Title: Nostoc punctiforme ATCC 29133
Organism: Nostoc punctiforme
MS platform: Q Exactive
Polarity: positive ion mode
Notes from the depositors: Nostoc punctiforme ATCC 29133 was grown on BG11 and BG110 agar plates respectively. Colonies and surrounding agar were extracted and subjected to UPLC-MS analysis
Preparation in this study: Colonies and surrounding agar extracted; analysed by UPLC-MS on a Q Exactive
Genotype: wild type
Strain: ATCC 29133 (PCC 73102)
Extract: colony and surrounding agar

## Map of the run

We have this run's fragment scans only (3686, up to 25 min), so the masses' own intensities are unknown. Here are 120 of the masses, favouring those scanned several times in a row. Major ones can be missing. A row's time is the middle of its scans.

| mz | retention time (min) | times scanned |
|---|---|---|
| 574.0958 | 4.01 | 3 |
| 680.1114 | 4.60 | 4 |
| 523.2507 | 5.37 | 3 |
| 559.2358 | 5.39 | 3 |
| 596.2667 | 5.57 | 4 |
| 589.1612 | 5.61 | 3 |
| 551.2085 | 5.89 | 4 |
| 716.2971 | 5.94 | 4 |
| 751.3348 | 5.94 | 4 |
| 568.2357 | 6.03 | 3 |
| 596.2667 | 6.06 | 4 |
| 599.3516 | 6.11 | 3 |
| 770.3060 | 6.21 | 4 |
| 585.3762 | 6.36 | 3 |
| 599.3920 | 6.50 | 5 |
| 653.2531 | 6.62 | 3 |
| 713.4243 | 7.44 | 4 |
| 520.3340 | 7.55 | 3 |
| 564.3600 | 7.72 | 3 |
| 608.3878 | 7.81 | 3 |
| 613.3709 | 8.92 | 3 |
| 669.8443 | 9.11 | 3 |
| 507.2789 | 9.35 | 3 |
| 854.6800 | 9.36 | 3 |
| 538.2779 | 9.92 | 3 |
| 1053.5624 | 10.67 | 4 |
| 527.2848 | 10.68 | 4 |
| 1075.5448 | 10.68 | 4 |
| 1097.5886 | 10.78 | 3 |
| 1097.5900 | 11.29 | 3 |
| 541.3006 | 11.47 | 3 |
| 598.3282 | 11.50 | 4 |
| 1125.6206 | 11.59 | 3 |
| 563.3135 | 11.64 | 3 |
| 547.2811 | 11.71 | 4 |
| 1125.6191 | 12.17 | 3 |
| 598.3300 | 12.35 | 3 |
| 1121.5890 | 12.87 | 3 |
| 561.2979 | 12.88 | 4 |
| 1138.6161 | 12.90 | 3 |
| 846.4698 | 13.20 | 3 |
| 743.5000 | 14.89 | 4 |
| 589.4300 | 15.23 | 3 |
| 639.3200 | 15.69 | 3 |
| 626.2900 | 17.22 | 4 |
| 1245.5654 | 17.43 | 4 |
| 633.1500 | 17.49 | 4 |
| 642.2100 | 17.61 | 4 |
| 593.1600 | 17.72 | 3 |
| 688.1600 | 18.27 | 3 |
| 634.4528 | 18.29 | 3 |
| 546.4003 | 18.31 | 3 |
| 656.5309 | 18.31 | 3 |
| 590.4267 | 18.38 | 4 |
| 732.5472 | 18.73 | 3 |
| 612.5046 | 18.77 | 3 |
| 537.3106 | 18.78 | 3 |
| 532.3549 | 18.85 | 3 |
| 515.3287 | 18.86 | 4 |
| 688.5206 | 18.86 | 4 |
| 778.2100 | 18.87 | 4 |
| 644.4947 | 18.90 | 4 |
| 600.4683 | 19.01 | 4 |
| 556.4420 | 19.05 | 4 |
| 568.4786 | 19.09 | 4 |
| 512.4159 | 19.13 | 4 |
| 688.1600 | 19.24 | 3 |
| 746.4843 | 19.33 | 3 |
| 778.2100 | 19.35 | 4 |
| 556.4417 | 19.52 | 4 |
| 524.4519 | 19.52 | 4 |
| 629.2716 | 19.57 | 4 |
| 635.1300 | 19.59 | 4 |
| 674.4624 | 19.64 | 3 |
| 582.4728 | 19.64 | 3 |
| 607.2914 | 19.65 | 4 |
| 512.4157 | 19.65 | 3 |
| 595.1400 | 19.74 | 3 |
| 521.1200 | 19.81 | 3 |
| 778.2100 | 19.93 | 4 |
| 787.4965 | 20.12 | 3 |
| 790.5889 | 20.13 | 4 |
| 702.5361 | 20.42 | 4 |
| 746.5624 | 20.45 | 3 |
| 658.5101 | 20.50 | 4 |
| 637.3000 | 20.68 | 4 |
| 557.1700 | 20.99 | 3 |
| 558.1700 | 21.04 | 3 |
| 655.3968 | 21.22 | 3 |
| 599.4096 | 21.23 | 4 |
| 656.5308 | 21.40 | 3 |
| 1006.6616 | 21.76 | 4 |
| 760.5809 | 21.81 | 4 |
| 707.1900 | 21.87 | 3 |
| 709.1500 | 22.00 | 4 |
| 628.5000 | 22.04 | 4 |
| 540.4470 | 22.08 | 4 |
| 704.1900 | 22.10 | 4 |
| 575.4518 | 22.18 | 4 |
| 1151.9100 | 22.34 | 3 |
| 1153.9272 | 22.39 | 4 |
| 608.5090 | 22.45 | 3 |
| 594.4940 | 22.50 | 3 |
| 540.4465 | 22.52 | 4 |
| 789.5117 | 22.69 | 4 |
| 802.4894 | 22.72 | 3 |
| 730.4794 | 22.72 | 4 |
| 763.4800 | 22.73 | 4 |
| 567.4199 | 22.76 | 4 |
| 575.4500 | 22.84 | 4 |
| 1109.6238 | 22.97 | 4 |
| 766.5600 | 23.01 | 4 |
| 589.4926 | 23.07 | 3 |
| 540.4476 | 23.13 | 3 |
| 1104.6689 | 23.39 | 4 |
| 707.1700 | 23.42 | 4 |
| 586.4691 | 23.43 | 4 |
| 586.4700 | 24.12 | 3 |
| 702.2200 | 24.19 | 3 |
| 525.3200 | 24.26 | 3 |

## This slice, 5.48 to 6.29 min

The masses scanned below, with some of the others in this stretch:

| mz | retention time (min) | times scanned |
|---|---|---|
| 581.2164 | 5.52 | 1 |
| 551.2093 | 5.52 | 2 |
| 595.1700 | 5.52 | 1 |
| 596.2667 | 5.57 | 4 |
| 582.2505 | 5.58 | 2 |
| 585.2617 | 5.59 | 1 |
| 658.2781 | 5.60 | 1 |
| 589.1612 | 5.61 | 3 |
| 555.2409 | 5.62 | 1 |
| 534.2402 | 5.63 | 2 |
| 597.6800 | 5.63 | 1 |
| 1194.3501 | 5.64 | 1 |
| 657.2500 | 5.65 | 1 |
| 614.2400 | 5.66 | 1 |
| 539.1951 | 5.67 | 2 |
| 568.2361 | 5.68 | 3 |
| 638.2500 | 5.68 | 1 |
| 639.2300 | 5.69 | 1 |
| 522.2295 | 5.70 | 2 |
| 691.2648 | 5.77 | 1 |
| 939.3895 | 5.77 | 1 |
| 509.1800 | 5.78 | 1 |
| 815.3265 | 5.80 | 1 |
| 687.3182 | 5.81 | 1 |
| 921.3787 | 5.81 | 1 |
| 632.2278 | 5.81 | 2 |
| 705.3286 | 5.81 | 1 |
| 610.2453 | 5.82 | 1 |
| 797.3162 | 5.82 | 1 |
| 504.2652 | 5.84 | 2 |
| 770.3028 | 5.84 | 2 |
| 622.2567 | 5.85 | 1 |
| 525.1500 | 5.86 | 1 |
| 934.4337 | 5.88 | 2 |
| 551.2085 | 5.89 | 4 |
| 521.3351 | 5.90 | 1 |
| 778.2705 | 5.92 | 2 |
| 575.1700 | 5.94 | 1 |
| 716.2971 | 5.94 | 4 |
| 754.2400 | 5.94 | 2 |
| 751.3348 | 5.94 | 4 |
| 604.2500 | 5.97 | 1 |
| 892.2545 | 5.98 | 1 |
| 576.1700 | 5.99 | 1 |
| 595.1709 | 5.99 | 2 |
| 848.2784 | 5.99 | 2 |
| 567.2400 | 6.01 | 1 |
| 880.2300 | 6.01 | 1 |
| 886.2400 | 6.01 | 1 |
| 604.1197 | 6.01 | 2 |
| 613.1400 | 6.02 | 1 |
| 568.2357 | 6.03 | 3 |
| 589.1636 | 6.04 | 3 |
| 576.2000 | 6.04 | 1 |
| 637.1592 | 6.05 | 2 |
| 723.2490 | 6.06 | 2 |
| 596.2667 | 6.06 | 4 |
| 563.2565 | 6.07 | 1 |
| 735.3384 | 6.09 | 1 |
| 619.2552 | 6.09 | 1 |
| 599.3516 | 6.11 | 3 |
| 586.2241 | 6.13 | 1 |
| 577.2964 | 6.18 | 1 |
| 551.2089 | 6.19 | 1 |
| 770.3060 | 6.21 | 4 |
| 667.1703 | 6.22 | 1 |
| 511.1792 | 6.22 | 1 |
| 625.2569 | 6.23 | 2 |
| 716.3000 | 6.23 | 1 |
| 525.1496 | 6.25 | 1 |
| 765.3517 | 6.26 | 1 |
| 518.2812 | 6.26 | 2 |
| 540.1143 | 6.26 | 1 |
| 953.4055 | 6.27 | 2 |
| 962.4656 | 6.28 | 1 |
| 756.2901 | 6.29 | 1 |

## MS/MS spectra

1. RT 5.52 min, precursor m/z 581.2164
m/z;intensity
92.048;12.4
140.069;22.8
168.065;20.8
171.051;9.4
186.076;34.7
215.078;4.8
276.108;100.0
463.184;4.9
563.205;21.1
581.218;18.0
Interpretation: Unassigned.

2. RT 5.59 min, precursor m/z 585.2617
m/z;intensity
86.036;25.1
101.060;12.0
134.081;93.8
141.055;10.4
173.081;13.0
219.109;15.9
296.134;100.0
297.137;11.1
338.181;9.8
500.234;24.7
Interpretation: Tentative composition C22H41N4O14+. This ion alone may not settle the call.
Annotated peaks:
- 219.109 C7H15N4O4+
- 173.081 C8H13O4+
- 141.055 C7H9O3+
- 134.081 C5H12NO3+
- 101.060 C5H9O2+

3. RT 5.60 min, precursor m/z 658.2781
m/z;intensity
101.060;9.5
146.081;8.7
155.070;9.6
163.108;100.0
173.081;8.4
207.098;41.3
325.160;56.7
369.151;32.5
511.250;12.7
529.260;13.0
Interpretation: Low-mass fragments fit 163.108 C6H15N2O3+, 146.081 C6H12NO3+, 101.060 C5H9O2+.

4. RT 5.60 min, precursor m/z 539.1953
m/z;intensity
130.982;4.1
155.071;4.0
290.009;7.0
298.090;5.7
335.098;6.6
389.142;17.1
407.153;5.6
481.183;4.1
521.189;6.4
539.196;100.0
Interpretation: Tentative composition C20H36NaO15+.
Annotated peaks:
- 539.196 C20H36NaO15+ (precursor)
- 407.153 C15H28NaO11+ (C5H8O4 lost)
- 389.142 C15H26NaO10+ (C5H10O5 lost)
- 155.071 C8H11O3+

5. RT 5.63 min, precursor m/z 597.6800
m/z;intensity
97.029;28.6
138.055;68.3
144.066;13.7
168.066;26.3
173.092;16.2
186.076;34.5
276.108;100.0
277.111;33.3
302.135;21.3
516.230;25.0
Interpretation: Low-mass fragments fit 173.092 C7H13N2O3+, 144.066 C6H10NO3+, 97.029 C5H5O2+.

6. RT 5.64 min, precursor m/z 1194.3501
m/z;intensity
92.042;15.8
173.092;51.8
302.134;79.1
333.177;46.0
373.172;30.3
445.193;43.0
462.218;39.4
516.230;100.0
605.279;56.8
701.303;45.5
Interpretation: Tentatively CC(=O)NC1C(OP(=O)(O)OP(=O)(O)OCC2OC(n3ccc(=O)[nH]c3=O)C(O)C2O)OC(CO)C(O)C1OC(C)C(=O)NC(C)C(=O)NC(CCC(=O)NC(CCCC(N)C(=O)O)C(=O)NC(C)C(=O)NC(C)C(=O)O)C(=O)O or a related isomer (C41H65N9O28P2, [M+H]+).
Candidates for C41H65N9O28P2 [M+H]+, with the chance of each:
- CC(=O)NC1C(OP(=O)(O)OP(=O)(O)OCC2OC(n3ccc(=O)[nH]c3=O)C(O)C2O)OC(CO)C(O)C1OC(C)C(=O)NC(C)C(=O)NC(CCC(=O)NC(CCCC(N)C(=O)O)C(=O)NC(C)C(=O)NC(C)C(=O)O)C(=O)O 0.41
- CC(=O)NC1C(OP(=O)(O)OP(=O)(O)OCC2OC(n3ccc(=O)[nH]c3=O)C(O)C2O)OC(CO)C(O)C1OC(C)C(=O)NC(C)C(=O)NC(CCC(=O)O)C(=O)NC(CCCC(N)C(=O)O)C(=O)NC(C)C(=O)NC(C)C(=O)O 0.07
- CC(=O)NC1C(OP(=O)(O)OP(=O)(O)OCC2OC(n3ccc(=O)[nH]c3=O)C(O)C2O)OC(CO)C(O)C1OC(C)C(=O)NC(C)C(=O)NC(CCC(=O)NC(CCCC(N)C(=O)NC(C)C(=O)NC(C)C(=O)O)C(=O)O)C(=O)O 0.03
- not listed 0.49

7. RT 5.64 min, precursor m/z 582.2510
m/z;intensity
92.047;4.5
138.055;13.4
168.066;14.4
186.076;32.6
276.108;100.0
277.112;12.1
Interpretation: Formula candidates: C35H36NO7+ 0.12.

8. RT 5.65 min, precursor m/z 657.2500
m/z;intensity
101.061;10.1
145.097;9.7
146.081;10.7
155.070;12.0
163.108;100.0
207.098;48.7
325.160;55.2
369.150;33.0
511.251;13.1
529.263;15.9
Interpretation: Low-mass fragments fit 163.108 C6H15N2O3+, 146.081 C6H12NO3+, 145.097 C6H13N2O2+, 101.061 C5H9O2+.

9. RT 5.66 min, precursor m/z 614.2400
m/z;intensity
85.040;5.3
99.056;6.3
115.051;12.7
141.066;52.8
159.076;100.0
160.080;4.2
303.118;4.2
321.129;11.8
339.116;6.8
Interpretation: Low-mass fragments fit 159.076 C6H11N2O3+, 141.066 C6H9N2O2+, 115.051 C4H7N2O2+, 99.056 C4H7N2O+, 85.040 C3H5N2O+.

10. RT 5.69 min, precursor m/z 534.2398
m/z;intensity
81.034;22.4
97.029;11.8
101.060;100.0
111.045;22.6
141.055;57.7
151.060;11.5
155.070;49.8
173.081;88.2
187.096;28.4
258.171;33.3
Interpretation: Tentative composition C20H40NO15+.
Annotated peaks:
- 258.171 C13H24NO4+
- 187.096 C9H15O4+
- 173.081 C8H13O4+
- 155.070 C8H11O3+
- 151.060 C5H11O5+
- 141.055 C7H9O3+
- 111.045 C6H7O2+
- 101.060 C5H9O2+
- 97.029 C5H5O2+
- 81.034 C5H5O+

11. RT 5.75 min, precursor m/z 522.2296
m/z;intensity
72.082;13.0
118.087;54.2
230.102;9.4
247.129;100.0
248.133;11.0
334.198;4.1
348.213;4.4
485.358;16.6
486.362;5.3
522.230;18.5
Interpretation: Tentative composition C21H36N3O12+.
Annotated peaks:
- 522.230 C21H36N3O12+ (precursor)
- 348.213 C15H30N3O6+ (C6H6O6 lost)
- 334.198 C14H28N3O6+ (C7H8O6 lost)
- 247.129 C10H19N2O5+
- 118.087 C5H12NO2+
- 72.082 C4H10N+

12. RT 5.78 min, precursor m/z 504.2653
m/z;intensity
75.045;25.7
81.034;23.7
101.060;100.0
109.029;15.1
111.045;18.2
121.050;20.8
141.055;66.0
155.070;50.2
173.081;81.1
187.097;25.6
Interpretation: Low-mass fragments fit 111.045 C6H7O2+, 109.029 C6H5O2+, 101.060 C5H9O2+, 81.034 C5H5O+, 75.045 C3H7O2+.

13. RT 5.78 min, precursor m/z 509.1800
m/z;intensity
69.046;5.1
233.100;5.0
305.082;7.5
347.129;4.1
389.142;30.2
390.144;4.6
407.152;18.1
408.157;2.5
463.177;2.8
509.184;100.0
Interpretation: Neutral losses: C6H10O5 to 347.129. Low-mass fragments fit 69.046 C3H5N2+. Formula candidates: C27H26N4NaO5+ 0.13.

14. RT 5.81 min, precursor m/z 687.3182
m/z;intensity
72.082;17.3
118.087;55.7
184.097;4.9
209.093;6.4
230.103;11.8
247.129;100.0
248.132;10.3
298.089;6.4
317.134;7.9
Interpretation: Low-mass fragments fit 118.087 C5H12NO2+, 72.082 C4H10N+. Formula candidates: C28H51N2O17+ 0.22.

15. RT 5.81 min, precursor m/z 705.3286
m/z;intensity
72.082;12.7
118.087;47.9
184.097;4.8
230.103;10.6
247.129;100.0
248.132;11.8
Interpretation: Low-mass fragments fit 118.087 C5H12NO2+, 72.082 C4H10N+. Formula candidates: C28H53N2O18+ 0.10.

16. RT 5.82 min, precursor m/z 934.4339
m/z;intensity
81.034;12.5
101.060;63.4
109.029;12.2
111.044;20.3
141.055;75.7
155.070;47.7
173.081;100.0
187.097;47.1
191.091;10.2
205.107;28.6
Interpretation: Low-mass fragments fit 101.060 C5H9O2+, 81.034 C5H5O+.

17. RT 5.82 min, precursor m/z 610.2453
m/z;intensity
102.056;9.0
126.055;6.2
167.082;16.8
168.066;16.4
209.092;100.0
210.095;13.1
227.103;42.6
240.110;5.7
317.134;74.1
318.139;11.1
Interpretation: Likely formula C24H39N3O15 ([M+H]+, ion C24H40N3O15+).
Annotated peaks:
- 317.134 C13H21N2O7+
- 240.110 C8H18NO7+
- 227.103 C10H15N2O4+
- 209.092 C10H13N2O3+
- 168.066 C8H10NO3+
- 167.082 C8H11N2O2+
- 126.055 C6H8NO2+
- 102.056 C4H8NO2+

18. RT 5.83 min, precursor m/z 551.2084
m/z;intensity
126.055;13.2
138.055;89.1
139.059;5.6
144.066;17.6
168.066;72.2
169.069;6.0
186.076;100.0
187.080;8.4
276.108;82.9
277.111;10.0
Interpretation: Ion formula C22H35N2O14+; adduct and structure open.
Annotated peaks:
- 276.108 C11H18NO7+
- 186.076 C8H12NO4+
- 168.066 C8H10NO3+
- 144.066 C6H10NO3+
- 138.055 C7H8NO2+
- 126.055 C6H8NO2+

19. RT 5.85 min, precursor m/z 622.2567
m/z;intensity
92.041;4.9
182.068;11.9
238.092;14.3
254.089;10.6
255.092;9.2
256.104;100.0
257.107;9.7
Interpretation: Formula candidates: C31H39F3N3O5S+ 0.28.

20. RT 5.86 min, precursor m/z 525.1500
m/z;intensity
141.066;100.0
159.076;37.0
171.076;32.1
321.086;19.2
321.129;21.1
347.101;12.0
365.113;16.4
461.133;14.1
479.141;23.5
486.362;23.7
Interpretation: Low-mass fragments fit 171.076 C7H11N2O3+, 159.076 C6H11N2O3+, 141.066 C6H9N2O2+.

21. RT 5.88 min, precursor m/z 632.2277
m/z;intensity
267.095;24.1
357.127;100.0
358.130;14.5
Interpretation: Comes out with scan 17, and the two masses fit one molecule, C24H39N3O15, as [M+H]+ there and [M+Na]+ here. That would make the ion C24H39N3NaO15+.
Annotated peaks:
- 357.127 C13H22N2NaO8+
- 267.095 C10H16N2NaO5+

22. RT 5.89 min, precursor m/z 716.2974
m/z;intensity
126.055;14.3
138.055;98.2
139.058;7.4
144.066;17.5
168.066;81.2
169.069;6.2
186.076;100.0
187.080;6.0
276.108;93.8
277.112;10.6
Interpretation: Low-mass fragments fit 144.066 C6H10NO3+.

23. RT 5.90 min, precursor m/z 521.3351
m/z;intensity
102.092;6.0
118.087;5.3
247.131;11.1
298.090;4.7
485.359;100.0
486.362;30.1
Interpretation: Neutral losses: HCl to 485.359. Low-mass fragments fit 118.087 C5H12NO2+, 102.092 C5H12NO+.

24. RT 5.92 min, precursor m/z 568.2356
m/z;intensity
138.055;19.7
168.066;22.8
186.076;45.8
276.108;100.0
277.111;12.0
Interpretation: Ion formula C22H38N3O14+; adduct and structure open.
Annotated peaks:
- 276.108 C11H18NO7+
- 186.076 C8H12NO4+
- 168.066 C8H10NO3+
- 138.055 C7H8NO2+

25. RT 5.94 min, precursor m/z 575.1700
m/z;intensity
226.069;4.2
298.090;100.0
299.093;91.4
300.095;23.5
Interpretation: Formula candidates: C27H31N2O10S+ 0.18.

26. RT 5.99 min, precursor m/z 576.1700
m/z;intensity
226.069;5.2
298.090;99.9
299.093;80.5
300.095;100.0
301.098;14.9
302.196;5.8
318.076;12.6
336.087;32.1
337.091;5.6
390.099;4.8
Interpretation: Formula candidates: C31H30NO8S+ 0.50.

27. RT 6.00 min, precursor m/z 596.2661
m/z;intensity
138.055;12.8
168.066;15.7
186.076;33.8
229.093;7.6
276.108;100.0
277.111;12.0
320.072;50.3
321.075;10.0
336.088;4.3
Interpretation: Likely formula C24H41N3O14 ([M+H]+, ion C24H42N3O14+).
Annotated peaks:
- 276.108 C11H18NO7+
- 229.093 C7H17O8+
- 186.076 C8H12NO4+
- 168.066 C8H10NO3+
- 138.055 C7H8NO2+

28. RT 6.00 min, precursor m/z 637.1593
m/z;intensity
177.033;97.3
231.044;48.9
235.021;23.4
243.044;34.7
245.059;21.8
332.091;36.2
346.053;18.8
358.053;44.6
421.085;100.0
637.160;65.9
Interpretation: Unknown.

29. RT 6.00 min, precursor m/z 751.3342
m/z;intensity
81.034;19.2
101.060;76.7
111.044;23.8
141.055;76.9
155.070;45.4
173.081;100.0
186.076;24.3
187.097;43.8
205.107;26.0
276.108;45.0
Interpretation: Low-mass fragments fit 101.060 C5H9O2+, 81.034 C5H5O+.

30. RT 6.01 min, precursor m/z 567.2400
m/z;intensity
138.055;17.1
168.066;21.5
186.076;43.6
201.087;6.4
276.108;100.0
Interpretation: Tentative composition C23H39N2O14+.
Candidates, with the chance of each:
- CCCC(=O)OC1C(CO)OC(OC2C(CO)OC(O)C(NC(C)=O)C2O)C(NC(C)=O)C1OC(C)C(=O)O as [M+H]+ (in silico) 0.05
- COC1OC(COC2OC(C)C(O)C(O)C2O)C(OC2OC(CO)C(O)C(O)C2NC(C)=O)C(O)C1NC(C)=O as [M+H-H2O]+ 0.05
- C=CCOC1OC(COC2(C(=O)OC)CC(O)C(NC(C)=O)C(C(O)C(O)CO)O2)C(O)C(O)C1NC(C)=O as [M+H]+ 0.03
- not listed 0.87
Annotated peaks:
- 276.108 C11H18NO7+
- 201.087 C8H13N2O4+
- 186.076 C8H12NO4+
- 168.066 C8H10NO3+
- 138.055 C7H8NO2+

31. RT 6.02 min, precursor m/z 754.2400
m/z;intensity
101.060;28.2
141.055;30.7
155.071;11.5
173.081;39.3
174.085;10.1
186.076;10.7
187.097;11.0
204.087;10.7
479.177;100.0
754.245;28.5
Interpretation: Low-mass fragments fit 101.060 C5H9O2+.

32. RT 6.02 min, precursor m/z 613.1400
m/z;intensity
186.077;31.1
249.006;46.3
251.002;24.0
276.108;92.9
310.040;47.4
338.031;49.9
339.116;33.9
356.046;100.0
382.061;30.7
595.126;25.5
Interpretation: Best formula C31H21FN4O9 as [M+H]+; not identified further.
Annotated peaks:
- 595.126 C31H20FN4O8+ (H2O lost)

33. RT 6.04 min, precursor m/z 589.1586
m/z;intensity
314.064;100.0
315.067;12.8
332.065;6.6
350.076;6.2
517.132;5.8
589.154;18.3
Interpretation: Formula candidates: C32H26N2NaO8+ 0.11.

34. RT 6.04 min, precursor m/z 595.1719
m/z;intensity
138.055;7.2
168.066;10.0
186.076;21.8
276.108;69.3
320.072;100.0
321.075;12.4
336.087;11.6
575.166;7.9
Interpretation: Formula candidates: C33H27N2O9+ 0.11.

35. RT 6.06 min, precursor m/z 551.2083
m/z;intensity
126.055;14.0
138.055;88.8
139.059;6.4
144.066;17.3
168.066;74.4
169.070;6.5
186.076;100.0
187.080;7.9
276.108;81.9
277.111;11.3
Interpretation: Ion formula C22H35N2O14+; adduct and structure open.
Annotated peaks:
- 276.108 C11H18NO7+
- 186.076 C8H12NO4+
- 168.066 C8H10NO3+
- 144.066 C6H10NO3+
- 138.055 C7H8NO2+
- 126.055 C6H8NO2+

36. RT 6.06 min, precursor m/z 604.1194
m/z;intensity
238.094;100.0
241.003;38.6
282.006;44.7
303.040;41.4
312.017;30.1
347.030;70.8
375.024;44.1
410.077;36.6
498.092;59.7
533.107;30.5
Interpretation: Not annotated.

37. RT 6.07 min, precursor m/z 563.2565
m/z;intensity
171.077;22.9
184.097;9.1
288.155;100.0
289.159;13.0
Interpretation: Low-mass fragments fit 171.077 C7H11N2O3+. Formula candidates: C23H39N4O12+ 0.11.

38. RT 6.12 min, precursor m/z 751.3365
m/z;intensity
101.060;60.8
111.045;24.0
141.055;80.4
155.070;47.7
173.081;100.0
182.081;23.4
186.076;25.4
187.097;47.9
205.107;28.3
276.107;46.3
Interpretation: Low-mass fragments fit 111.045 C6H7O2+, 101.060 C5H9O2+.

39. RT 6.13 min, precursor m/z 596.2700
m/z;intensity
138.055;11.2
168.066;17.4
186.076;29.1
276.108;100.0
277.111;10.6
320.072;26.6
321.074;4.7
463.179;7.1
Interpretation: Likely formula C24H41N3O14 ([M+H]+, ion C24H42N3O14+).
Annotated peaks:
- 463.179 C15H31N2O14+ (C9H11N lost)
- 276.108 C11H18NO7+
- 186.076 C8H12NO4+
- 168.066 C8H10NO3+
- 138.055 C7H8NO2+

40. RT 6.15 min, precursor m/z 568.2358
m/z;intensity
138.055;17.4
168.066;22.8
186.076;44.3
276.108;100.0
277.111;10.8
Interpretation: Ion formula C22H38N3O14+; adduct and structure open. Likely class: Organooxygen compounds.
Annotated peaks:
- 276.108 C11H18NO7+
- 186.076 C8H12NO4+
- 168.066 C8H10NO3+
- 138.055 C7H8NO2+

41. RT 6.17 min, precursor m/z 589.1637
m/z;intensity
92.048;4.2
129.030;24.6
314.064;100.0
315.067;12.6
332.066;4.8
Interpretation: Tentative composition C22H34KN2O14+. This ion alone may not settle the call.
Annotated peaks:
- 314.064 C11H17KNO7+
- 129.030 C4H5N2O3+

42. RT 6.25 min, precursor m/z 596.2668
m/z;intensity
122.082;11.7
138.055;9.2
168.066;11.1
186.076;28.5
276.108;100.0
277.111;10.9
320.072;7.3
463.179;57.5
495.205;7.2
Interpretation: Likely formula C24H41N3O14 ([M+H]+, ion C24H42N3O14+).
Annotated peaks:
- 463.179 C15H31N2O14+ (C9H11N lost)
- 276.108 C11H18NO7+
- 186.076 C8H12NO4+
- 168.066 C8H10NO3+
- 138.055 C7H8NO2+
- 122.082 C4H12NO3+

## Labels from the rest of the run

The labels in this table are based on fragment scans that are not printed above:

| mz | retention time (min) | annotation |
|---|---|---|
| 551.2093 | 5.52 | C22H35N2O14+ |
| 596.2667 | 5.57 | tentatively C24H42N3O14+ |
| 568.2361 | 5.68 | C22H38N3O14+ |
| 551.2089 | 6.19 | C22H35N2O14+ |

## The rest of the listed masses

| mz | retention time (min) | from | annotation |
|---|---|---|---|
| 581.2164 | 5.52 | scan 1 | unlabelled |
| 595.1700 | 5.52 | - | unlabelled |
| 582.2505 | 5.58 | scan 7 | unlabelled |
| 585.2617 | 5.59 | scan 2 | tentatively C22H41N4O14+ |
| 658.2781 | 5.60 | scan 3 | unlabelled |
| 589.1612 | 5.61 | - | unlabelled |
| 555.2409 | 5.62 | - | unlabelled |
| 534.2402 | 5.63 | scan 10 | tentatively C20H40NO15+ |
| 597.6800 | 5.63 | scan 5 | unlabelled |
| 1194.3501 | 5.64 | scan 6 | tentatively CC(=O)NC1C(OP(=O)(O)OP(=O)(O)OCC2OC(n3ccc(=O)[nH]c3=O)C(O)C2O)OC(CO)C(O)C1OC(C)C(=O)NC(C)C(=O)NC(CCC(=O)NC(CCCC(N)C(=O)O)C(=O)NC(C)C(=O)NC(C)C(=O)O)C(=O)O or an isomer, C41H65N9O28P2 [M+H]+ |
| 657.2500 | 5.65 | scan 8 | unlabelled |
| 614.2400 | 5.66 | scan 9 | unlabelled |
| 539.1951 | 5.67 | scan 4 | tentatively C20H36NaO15+ |
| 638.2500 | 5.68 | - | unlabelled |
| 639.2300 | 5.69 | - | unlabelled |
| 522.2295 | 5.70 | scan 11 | tentatively C21H36N3O12+ |
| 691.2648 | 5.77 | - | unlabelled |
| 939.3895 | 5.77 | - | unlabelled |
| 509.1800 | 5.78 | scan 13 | unlabelled |
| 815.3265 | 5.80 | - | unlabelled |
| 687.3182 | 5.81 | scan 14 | unlabelled |
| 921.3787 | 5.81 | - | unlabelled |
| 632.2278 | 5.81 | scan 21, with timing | probably [M+Na]+ of the molecule that gives 610.2453 (C24H39N3O15) |
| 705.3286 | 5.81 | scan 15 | unlabelled |
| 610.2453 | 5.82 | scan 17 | probably C24H39N3O15 [M+H]+ |
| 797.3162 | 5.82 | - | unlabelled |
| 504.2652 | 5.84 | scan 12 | unlabelled |
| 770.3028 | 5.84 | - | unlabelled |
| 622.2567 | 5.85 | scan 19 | unlabelled |
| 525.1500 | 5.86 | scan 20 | unlabelled |
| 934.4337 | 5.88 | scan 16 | unlabelled |
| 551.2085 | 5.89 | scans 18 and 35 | C22H35N2O14+ |
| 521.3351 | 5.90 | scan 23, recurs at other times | unlabelled (perhaps background, or a peak's tail) |
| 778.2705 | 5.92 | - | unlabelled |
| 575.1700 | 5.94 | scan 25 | unlabelled |
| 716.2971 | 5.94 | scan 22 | unlabelled |
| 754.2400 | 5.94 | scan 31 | unlabelled |
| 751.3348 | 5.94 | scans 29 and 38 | unlabelled |
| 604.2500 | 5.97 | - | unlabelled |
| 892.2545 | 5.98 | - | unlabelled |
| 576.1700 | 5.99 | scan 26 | unlabelled |
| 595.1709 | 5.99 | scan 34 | unlabelled |
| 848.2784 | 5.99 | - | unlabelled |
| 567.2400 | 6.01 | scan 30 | tentatively C23H39N2O14+ |
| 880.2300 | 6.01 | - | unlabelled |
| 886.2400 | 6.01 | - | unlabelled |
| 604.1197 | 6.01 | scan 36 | unlabelled |
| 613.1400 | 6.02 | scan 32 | probably C31H21FN4O9 [M+H]+ |
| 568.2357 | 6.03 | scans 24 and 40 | C22H38N3O14+ |
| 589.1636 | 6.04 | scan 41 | tentatively C22H34KN2O14+ |
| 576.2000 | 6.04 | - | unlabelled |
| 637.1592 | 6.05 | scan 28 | unlabelled |
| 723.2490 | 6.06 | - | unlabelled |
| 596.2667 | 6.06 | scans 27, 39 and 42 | probably C24H41N3O14 [M+H]+ |
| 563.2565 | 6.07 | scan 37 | unlabelled |
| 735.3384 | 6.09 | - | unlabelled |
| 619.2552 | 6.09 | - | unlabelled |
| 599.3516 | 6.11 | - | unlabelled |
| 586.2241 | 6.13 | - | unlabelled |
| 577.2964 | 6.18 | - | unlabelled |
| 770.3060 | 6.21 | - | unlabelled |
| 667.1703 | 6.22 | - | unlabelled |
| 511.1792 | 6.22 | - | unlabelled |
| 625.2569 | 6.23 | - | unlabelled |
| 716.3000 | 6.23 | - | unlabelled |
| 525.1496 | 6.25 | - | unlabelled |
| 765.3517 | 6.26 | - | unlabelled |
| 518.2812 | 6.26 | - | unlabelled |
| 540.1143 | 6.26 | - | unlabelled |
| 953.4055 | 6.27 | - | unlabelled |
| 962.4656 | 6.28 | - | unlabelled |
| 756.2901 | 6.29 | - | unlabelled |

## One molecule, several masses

- At 5.82 min, 2 masses probably come from one molecule, C24H39N3O15: 610.2453 [M+H]+ and 632.2278 [M+Na]+.